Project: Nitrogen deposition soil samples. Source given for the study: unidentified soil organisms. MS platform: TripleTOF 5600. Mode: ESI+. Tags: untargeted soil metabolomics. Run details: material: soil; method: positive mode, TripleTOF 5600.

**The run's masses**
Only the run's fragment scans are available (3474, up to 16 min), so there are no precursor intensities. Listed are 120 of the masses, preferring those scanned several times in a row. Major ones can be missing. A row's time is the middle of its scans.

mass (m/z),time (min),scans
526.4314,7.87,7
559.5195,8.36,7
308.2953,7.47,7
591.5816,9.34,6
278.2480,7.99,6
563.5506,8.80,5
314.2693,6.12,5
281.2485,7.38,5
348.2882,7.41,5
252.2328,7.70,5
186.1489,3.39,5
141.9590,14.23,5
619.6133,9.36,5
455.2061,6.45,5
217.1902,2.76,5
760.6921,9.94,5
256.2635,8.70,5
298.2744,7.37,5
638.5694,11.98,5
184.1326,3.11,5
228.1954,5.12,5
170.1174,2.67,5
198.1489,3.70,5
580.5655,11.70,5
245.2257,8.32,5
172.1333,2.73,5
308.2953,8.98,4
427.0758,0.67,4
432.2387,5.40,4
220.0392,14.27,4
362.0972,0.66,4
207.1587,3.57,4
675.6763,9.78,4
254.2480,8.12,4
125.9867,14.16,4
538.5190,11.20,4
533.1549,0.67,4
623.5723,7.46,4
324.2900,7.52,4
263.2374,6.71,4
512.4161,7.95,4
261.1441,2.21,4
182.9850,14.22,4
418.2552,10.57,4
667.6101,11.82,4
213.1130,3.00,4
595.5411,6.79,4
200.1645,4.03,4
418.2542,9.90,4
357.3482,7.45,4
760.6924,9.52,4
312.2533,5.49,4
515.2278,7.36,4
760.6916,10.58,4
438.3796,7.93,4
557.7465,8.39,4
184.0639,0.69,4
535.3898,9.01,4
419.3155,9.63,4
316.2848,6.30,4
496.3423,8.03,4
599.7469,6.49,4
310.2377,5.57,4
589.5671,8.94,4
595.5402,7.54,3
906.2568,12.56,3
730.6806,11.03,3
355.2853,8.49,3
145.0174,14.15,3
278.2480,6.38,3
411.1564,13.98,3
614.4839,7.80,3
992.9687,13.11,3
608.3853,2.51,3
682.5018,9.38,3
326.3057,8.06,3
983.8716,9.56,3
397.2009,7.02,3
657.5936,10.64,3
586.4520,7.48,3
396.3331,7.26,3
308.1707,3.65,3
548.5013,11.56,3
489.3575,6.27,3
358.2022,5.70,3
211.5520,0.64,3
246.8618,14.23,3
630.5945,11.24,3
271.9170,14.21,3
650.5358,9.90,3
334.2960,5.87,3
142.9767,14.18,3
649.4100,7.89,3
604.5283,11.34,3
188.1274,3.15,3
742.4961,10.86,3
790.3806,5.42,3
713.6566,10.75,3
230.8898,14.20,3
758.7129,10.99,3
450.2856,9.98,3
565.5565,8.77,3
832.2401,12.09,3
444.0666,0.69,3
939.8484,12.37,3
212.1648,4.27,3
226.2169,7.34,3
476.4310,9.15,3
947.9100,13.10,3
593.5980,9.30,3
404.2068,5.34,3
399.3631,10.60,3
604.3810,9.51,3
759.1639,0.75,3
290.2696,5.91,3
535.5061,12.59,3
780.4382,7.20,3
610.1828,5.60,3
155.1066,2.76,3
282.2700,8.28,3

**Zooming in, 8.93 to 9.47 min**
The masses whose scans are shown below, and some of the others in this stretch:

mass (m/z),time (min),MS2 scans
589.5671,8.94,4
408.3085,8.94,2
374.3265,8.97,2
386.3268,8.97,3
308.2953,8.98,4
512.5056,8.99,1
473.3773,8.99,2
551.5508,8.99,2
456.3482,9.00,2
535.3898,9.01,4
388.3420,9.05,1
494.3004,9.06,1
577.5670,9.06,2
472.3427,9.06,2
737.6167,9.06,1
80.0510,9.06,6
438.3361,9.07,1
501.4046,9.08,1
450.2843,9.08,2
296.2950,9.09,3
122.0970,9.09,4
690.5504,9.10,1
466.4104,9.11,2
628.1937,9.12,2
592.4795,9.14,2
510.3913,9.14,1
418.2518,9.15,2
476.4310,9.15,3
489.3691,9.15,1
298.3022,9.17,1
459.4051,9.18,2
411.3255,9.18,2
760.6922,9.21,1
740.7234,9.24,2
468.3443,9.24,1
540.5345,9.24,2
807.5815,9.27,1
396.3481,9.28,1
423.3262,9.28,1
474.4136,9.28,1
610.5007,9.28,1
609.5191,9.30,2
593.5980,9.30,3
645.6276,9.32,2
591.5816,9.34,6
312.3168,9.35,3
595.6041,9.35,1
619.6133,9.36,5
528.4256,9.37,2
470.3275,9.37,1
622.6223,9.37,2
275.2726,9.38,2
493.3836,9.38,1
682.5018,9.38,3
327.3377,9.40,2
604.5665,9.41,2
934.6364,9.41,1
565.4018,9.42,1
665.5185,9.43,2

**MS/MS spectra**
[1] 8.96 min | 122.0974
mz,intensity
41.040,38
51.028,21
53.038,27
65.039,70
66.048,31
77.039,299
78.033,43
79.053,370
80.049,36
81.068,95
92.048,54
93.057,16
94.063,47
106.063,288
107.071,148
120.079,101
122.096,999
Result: Best ion formula, uncertain: C8H12N+. A better scan would help confirm this.
Assigned peaks:
- 122.096 = C8H12N+ (precursor)
- 80.049 = C5H6N+
- 79.053 = C6H7+
- 78.033 = C5H4N+
- 77.039 = C6H5+
- 65.039 = C5H5+
- 53.038 = C4H5+
- 41.040 = C3H5+
Possible structures for C8H11N [M+H]+ (probability):
- 0.30 2,4,6-Trimethylpyridine, Cc1cc(C)nc(C)c1
- 0.04 2,3,6-trimethylpyridine, Cc1ccc(C)c(C)n1
- 0.66 not listed

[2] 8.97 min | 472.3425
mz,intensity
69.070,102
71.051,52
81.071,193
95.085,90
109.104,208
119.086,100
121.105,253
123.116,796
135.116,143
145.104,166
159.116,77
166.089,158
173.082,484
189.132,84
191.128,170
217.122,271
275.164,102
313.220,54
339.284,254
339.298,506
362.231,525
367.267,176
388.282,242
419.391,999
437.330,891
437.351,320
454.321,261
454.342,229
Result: Fragments with one fitting formula: 119.086 C9H11+, 81.071 C6H9+, 69.070 C5H9+. No confident formula. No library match.

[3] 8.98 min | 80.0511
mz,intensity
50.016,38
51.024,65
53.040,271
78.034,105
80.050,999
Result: Losses from the precursor: HCN to 53.040. Fragments with one fitting formula: 78.034 C5H4N+. No confident formula. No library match.

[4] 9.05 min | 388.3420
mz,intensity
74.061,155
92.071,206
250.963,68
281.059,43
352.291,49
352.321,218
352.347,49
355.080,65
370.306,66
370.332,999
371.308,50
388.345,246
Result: Ion C22H46NO4+, likely [M+H]+ of C22H45NO4; structure open.
Assigned peaks:
- 388.345 = C22H46NO4+ (precursor)
- 370.332 = C22H44NO3+
- 352.321 = C22H42NO2+
- 92.071 = C3H10NO2+
- 74.061 = C3H8NO+

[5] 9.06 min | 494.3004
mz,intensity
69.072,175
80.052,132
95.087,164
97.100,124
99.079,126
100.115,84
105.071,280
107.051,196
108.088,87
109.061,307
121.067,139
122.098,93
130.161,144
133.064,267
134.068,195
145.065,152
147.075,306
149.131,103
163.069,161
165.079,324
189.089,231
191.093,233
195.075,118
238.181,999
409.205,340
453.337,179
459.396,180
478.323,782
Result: Fragments with one fitting formula: 147.075 C5H11N2O3+, 105.071 C8H9+, 97.100 C7H13+. No confident formula. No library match.

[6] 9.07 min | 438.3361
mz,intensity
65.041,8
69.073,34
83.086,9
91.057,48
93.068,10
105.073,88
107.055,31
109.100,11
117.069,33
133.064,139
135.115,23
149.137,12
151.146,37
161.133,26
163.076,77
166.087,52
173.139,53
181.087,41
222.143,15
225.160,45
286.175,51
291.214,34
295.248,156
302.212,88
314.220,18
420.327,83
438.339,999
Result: Best ion formula, uncertain: C29H44NO2+. Another ion of the same compound would help confirm this.

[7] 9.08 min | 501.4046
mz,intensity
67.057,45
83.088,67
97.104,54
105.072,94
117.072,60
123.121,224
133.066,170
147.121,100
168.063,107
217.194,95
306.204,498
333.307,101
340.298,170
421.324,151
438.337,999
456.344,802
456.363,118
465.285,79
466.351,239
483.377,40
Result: Best ion formula, uncertain: C31H53N2O3+. Class: Steroids and steroid derivatives.
Assigned peaks:
- 456.363 = C30H48O3+•
- 456.344 = C29H46NO3+
- 438.337 = C29H44NO2+
- 421.324 = C28H41N2O+
- 340.298 = C24H38N+
- 217.194 = C16H25+

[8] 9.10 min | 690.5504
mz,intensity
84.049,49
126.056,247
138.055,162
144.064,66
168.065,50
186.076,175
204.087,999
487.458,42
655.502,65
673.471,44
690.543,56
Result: Composition C38H76NO9+; not identified further. Another ion of the same compound would help confirm this.
Assigned peaks:
- 690.543 = C38H76NO9+ (precursor)
- 204.087 = C8H14NO5+
- 186.076 = C8H12NO4+
- 168.065 = C8H10NO3+
- 138.055 = C7H8NO2+
- 126.056 = C6H8NO2+

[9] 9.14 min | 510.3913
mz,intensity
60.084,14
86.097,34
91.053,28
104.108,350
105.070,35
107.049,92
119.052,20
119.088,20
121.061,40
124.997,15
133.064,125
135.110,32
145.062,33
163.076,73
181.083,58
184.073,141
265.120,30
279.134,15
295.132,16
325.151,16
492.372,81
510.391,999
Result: A weak lead: LPC O-18:0, C26H56NO6P, [M+H]+.
Assigned peaks:
- 510.391 = C26H57NO6P+ (precursor)
- 279.134 = C12H24O5P+
- 265.120 = C11H22O5P+
- 184.073 = C5H15NO4P+
- 163.076 = C10H11O2+
- 133.064 = C9H9O+
- 107.049 = C7H7O+
- 105.070 = C8H9+
- 104.108 = C5H14NO+
- 86.097 = C5H12N+

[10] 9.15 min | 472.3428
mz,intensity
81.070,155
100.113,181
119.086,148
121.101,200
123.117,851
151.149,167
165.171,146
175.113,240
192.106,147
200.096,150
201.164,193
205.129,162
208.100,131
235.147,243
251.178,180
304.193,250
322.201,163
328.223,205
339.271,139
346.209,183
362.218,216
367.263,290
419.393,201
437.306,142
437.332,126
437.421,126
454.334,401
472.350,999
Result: Losses from the precursor: H2O to 454.334, H2O + NH3 to 437.306. Fragments with one fitting formula: 151.149 C11H19+, 123.117 C9H15+, 121.101 C9H13+, 119.086 C9H11+, 100.113 C6H14N+, 81.070 C6H9+. No confident formula. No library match.

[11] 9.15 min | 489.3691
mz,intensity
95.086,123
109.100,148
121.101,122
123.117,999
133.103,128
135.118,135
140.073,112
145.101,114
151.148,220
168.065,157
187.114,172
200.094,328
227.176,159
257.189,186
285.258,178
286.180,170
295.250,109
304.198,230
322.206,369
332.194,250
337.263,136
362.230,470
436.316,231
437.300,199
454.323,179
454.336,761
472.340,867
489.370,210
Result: Losses from the precursor: NH3 to 472.340. Fragments with one fitting formula: 145.101 C11H13+, 123.117 C9H15+, 121.101 C9H13+, 95.086 C7H11+. No confident formula. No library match.

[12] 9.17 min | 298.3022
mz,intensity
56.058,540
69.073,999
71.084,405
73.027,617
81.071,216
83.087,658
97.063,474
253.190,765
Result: Fragments with one fitting formula: 81.071 C6H9+, 73.027 C3H5O2+, 71.084 C5H11+. No confident formula. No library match.

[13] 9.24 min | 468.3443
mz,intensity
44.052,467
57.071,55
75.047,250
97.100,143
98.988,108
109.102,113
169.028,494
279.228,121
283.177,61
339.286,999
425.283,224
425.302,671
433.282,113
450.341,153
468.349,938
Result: Fragments with one fitting formula: 109.102 C8H13+, 97.100 C7H13+, 57.071 C4H9+. No confident formula. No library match.

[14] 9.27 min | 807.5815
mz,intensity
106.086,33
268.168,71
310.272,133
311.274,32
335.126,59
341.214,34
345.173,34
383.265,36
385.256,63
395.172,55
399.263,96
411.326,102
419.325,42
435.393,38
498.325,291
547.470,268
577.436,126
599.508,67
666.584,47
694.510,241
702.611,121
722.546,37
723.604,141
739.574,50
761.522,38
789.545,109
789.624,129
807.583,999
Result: Fragments with one fitting formula: 106.086 C4H12NO2+. No confident formula. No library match.

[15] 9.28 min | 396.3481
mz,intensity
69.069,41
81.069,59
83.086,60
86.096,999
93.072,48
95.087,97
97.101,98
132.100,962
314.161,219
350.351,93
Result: Lipid FA 18:1 amide of leucine (C24H45NO3, [M+H]+), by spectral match. Double-bond position and branching are not determined. Belongs to N-acyl amide.
Assigned peaks:
- 97.101 = C7H13+
- 86.096 = C5H12N+
- 83.086 = C6H11+
- 81.069 = C6H9+
- 69.069 = C5H9+

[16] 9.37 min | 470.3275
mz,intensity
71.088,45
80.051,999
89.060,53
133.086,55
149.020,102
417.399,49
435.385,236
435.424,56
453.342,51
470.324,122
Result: Composition C29H44NO4+; not identified further.
Assigned peaks:
- 470.324 = C29H44NO4+ (precursor)
- 80.051 = C5H6N+

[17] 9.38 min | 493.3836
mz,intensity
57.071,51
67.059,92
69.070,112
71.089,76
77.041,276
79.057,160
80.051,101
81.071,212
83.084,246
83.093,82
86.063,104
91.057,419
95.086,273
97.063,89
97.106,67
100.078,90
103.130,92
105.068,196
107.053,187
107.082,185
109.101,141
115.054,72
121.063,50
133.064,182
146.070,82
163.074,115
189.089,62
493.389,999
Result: Fragments with one fitting formula: 109.101 C8H13+, 95.086 C7H11+, 81.071 C6H9+, 80.051 C5H6N+, 69.070 C5H9+, 57.071 C4H9+. No confident formula. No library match.

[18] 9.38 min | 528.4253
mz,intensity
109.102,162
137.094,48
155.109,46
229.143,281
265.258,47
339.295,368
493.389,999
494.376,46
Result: Ion C30H58NO6+, likely [M+NH4]+ of C30H54O6; structure open. Class: Glycerolipids.
Assigned peaks:
- 493.389 = C30H53O5+
- 229.143 = C12H21O4+
- 109.102 = C8H13+

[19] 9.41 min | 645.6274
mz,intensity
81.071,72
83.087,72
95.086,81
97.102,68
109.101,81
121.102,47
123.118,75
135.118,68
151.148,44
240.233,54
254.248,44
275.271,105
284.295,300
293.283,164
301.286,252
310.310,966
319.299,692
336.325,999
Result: [M+H]+ of C42H80N2O2; a weak lead is N-[6-[[(Z)-octadec-9-enoyl]amino]hexyl]octadec-9-enamide, CCCCCCCCC=CCCCCCCCC(=O)NCCCCCCNC(=O)CCCCCCCC=CCCCCCCCC or something close to it. A better scan would help confirm this.
Assigned peaks:
- 336.325 = C22H42NO+
- 319.299 = C22H39O+
- 310.310 = C20H40NO+
- 301.286 = C17H37N2O2+
- 293.283 = C20H37O+
- 284.295 = C18H38NO+
- 254.248 = C16H32NO+
- 240.233 = C15H30NO+
- 151.148 = C11H19+
- 135.118 = C10H15+
- 123.118 = C9H15+
- 121.102 = C9H13+
- 109.101 = C8H13+
- 97.102 = C7H13+
- 95.086 = C7H11+
- 83.087 = C6H11+
- 81.071 = C6H9+

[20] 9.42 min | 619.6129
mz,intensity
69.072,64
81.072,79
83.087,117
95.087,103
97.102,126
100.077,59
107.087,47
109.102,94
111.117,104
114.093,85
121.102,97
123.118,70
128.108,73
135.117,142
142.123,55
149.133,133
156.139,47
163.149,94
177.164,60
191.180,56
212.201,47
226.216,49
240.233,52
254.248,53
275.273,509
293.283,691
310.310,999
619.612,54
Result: Composition C40H79N2O2+; not identified further.
Assigned peaks:
- 619.612 = C40H79N2O2+ (precursor)
- 310.310 = C20H40NO+
- 293.283 = C20H37O+
- 275.273 = C20H35+
- 254.248 = C16H32NO+
- 240.233 = C15H30NO+
- 226.216 = C14H28NO+
- 212.201 = C13H26NO+
- 191.180 = C14H23+
- 177.164 = C13H21+
- 163.149 = C12H19+
- 156.139 = C9H18NO+
- 149.133 = C11H17+
- 142.123 = C8H16NO+
- 135.117 = C10H15+
- 128.108 = C7H14NO+
- 123.118 = C9H15+
- 121.102 = C9H13+
- 114.093 = C6H12NO+
- 111.117 = C8H15+
- 109.102 = C8H13+
- 107.087 = C8H11+
- 100.077 = C5H10NO+
- 97.102 = C7H13+
- 95.087 = C7H11+

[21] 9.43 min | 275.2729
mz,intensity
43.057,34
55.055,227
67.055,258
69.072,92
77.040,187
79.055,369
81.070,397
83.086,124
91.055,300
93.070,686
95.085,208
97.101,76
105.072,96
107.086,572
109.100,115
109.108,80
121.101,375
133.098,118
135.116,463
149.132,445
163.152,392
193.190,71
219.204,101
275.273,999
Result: Composition C20H35+; not identified further.
Assigned peaks:
- 275.273 = C20H35+ (precursor)
- 149.132 = C11H17+
- 135.116 = C10H15+
- 121.101 = C9H13+
- 109.100 = C8H13+
- 107.086 = C8H11+
- 97.101 = C7H13+
- 95.085 = C7H11+
- 93.070 = C7H9+
- 91.055 = C7H7+
- 83.086 = C6H11+
- 81.070 = C6H9+
- 79.055 = C6H7+
- 67.055 = C5H7+
- 55.055 = C4H7+

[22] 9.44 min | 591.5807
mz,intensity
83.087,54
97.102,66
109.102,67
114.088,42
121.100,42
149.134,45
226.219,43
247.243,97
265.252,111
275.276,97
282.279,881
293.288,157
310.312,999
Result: Best ion formula, uncertain: C38H75N2O2+.
Assigned peaks:
- 310.312 = C20H40NO+
- 282.279 = C18H36NO+
- 265.252 = C18H33O+
- 247.243 = C18H31+
- 121.100 = C9H13+
- 109.102 = C8H13+
- 97.102 = C7H13+

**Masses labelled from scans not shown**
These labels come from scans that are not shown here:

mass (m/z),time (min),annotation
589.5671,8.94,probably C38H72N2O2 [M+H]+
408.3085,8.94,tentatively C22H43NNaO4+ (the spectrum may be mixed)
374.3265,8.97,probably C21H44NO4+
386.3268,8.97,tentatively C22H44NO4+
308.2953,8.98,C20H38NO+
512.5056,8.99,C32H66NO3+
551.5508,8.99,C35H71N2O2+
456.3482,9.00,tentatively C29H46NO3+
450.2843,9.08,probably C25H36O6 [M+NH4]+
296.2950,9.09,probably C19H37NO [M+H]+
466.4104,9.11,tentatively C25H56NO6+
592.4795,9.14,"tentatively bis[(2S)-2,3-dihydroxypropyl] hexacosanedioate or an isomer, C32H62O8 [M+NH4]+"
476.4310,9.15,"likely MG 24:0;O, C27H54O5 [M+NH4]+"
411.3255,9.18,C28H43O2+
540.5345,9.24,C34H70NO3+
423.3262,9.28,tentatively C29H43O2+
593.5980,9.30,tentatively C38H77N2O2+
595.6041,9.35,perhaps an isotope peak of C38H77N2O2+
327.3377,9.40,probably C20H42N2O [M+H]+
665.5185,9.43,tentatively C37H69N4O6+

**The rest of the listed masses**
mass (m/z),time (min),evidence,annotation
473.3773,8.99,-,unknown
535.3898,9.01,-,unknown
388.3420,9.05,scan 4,probably C22H45NO4 [M+H]+
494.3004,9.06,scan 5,unknown
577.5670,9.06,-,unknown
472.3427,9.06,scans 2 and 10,unknown
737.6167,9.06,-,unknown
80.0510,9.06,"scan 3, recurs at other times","unknown (perhaps background, or a peak's tail)"
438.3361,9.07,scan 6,tentatively C29H44NO2+
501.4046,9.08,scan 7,tentatively C31H53N2O3+
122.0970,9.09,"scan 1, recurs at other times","tentatively C8H12N+ (perhaps background, or a peak's tail)"
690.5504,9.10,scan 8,probably C38H76NO9+
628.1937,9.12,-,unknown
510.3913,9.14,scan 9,"tentatively LPC O-18:0, C26H56NO6P [M+H]+"
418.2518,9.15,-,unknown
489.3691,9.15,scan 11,unknown
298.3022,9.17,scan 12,unknown
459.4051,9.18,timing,probably [M+H]+ of the molecule that gives 476.4310 (likely MG 24:0;O)
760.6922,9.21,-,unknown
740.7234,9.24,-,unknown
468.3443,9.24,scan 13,unknown
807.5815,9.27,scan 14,unknown
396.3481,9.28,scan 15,"putatively FA 18:1 amide of leucine, C24H45NO3 [M+H]+"
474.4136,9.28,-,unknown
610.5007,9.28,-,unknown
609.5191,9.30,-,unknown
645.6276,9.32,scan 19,"tentatively N-[6-[[(Z)-octadec-9-enoyl]amino]hexyl]octadec-9-enamide or an isomer, C42H80N2O2 [M+H]+, usually a lab contaminant"
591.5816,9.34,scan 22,tentatively C38H75N2O2+
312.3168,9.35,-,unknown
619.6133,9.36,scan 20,C40H79N2O2+
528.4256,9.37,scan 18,probably C30H54O6 [M+NH4]+
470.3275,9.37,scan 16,C29H44NO4+
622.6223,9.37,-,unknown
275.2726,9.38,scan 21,C20H35+
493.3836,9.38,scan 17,unknown
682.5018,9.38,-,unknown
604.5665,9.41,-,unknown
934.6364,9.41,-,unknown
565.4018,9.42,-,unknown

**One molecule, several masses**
- At 9.15 min, 2 masses probably come from one molecule, likely MG 24:0;O (C27H54O5): 476.4310 [M+NH4]+ and 459.4051 [M+H]+.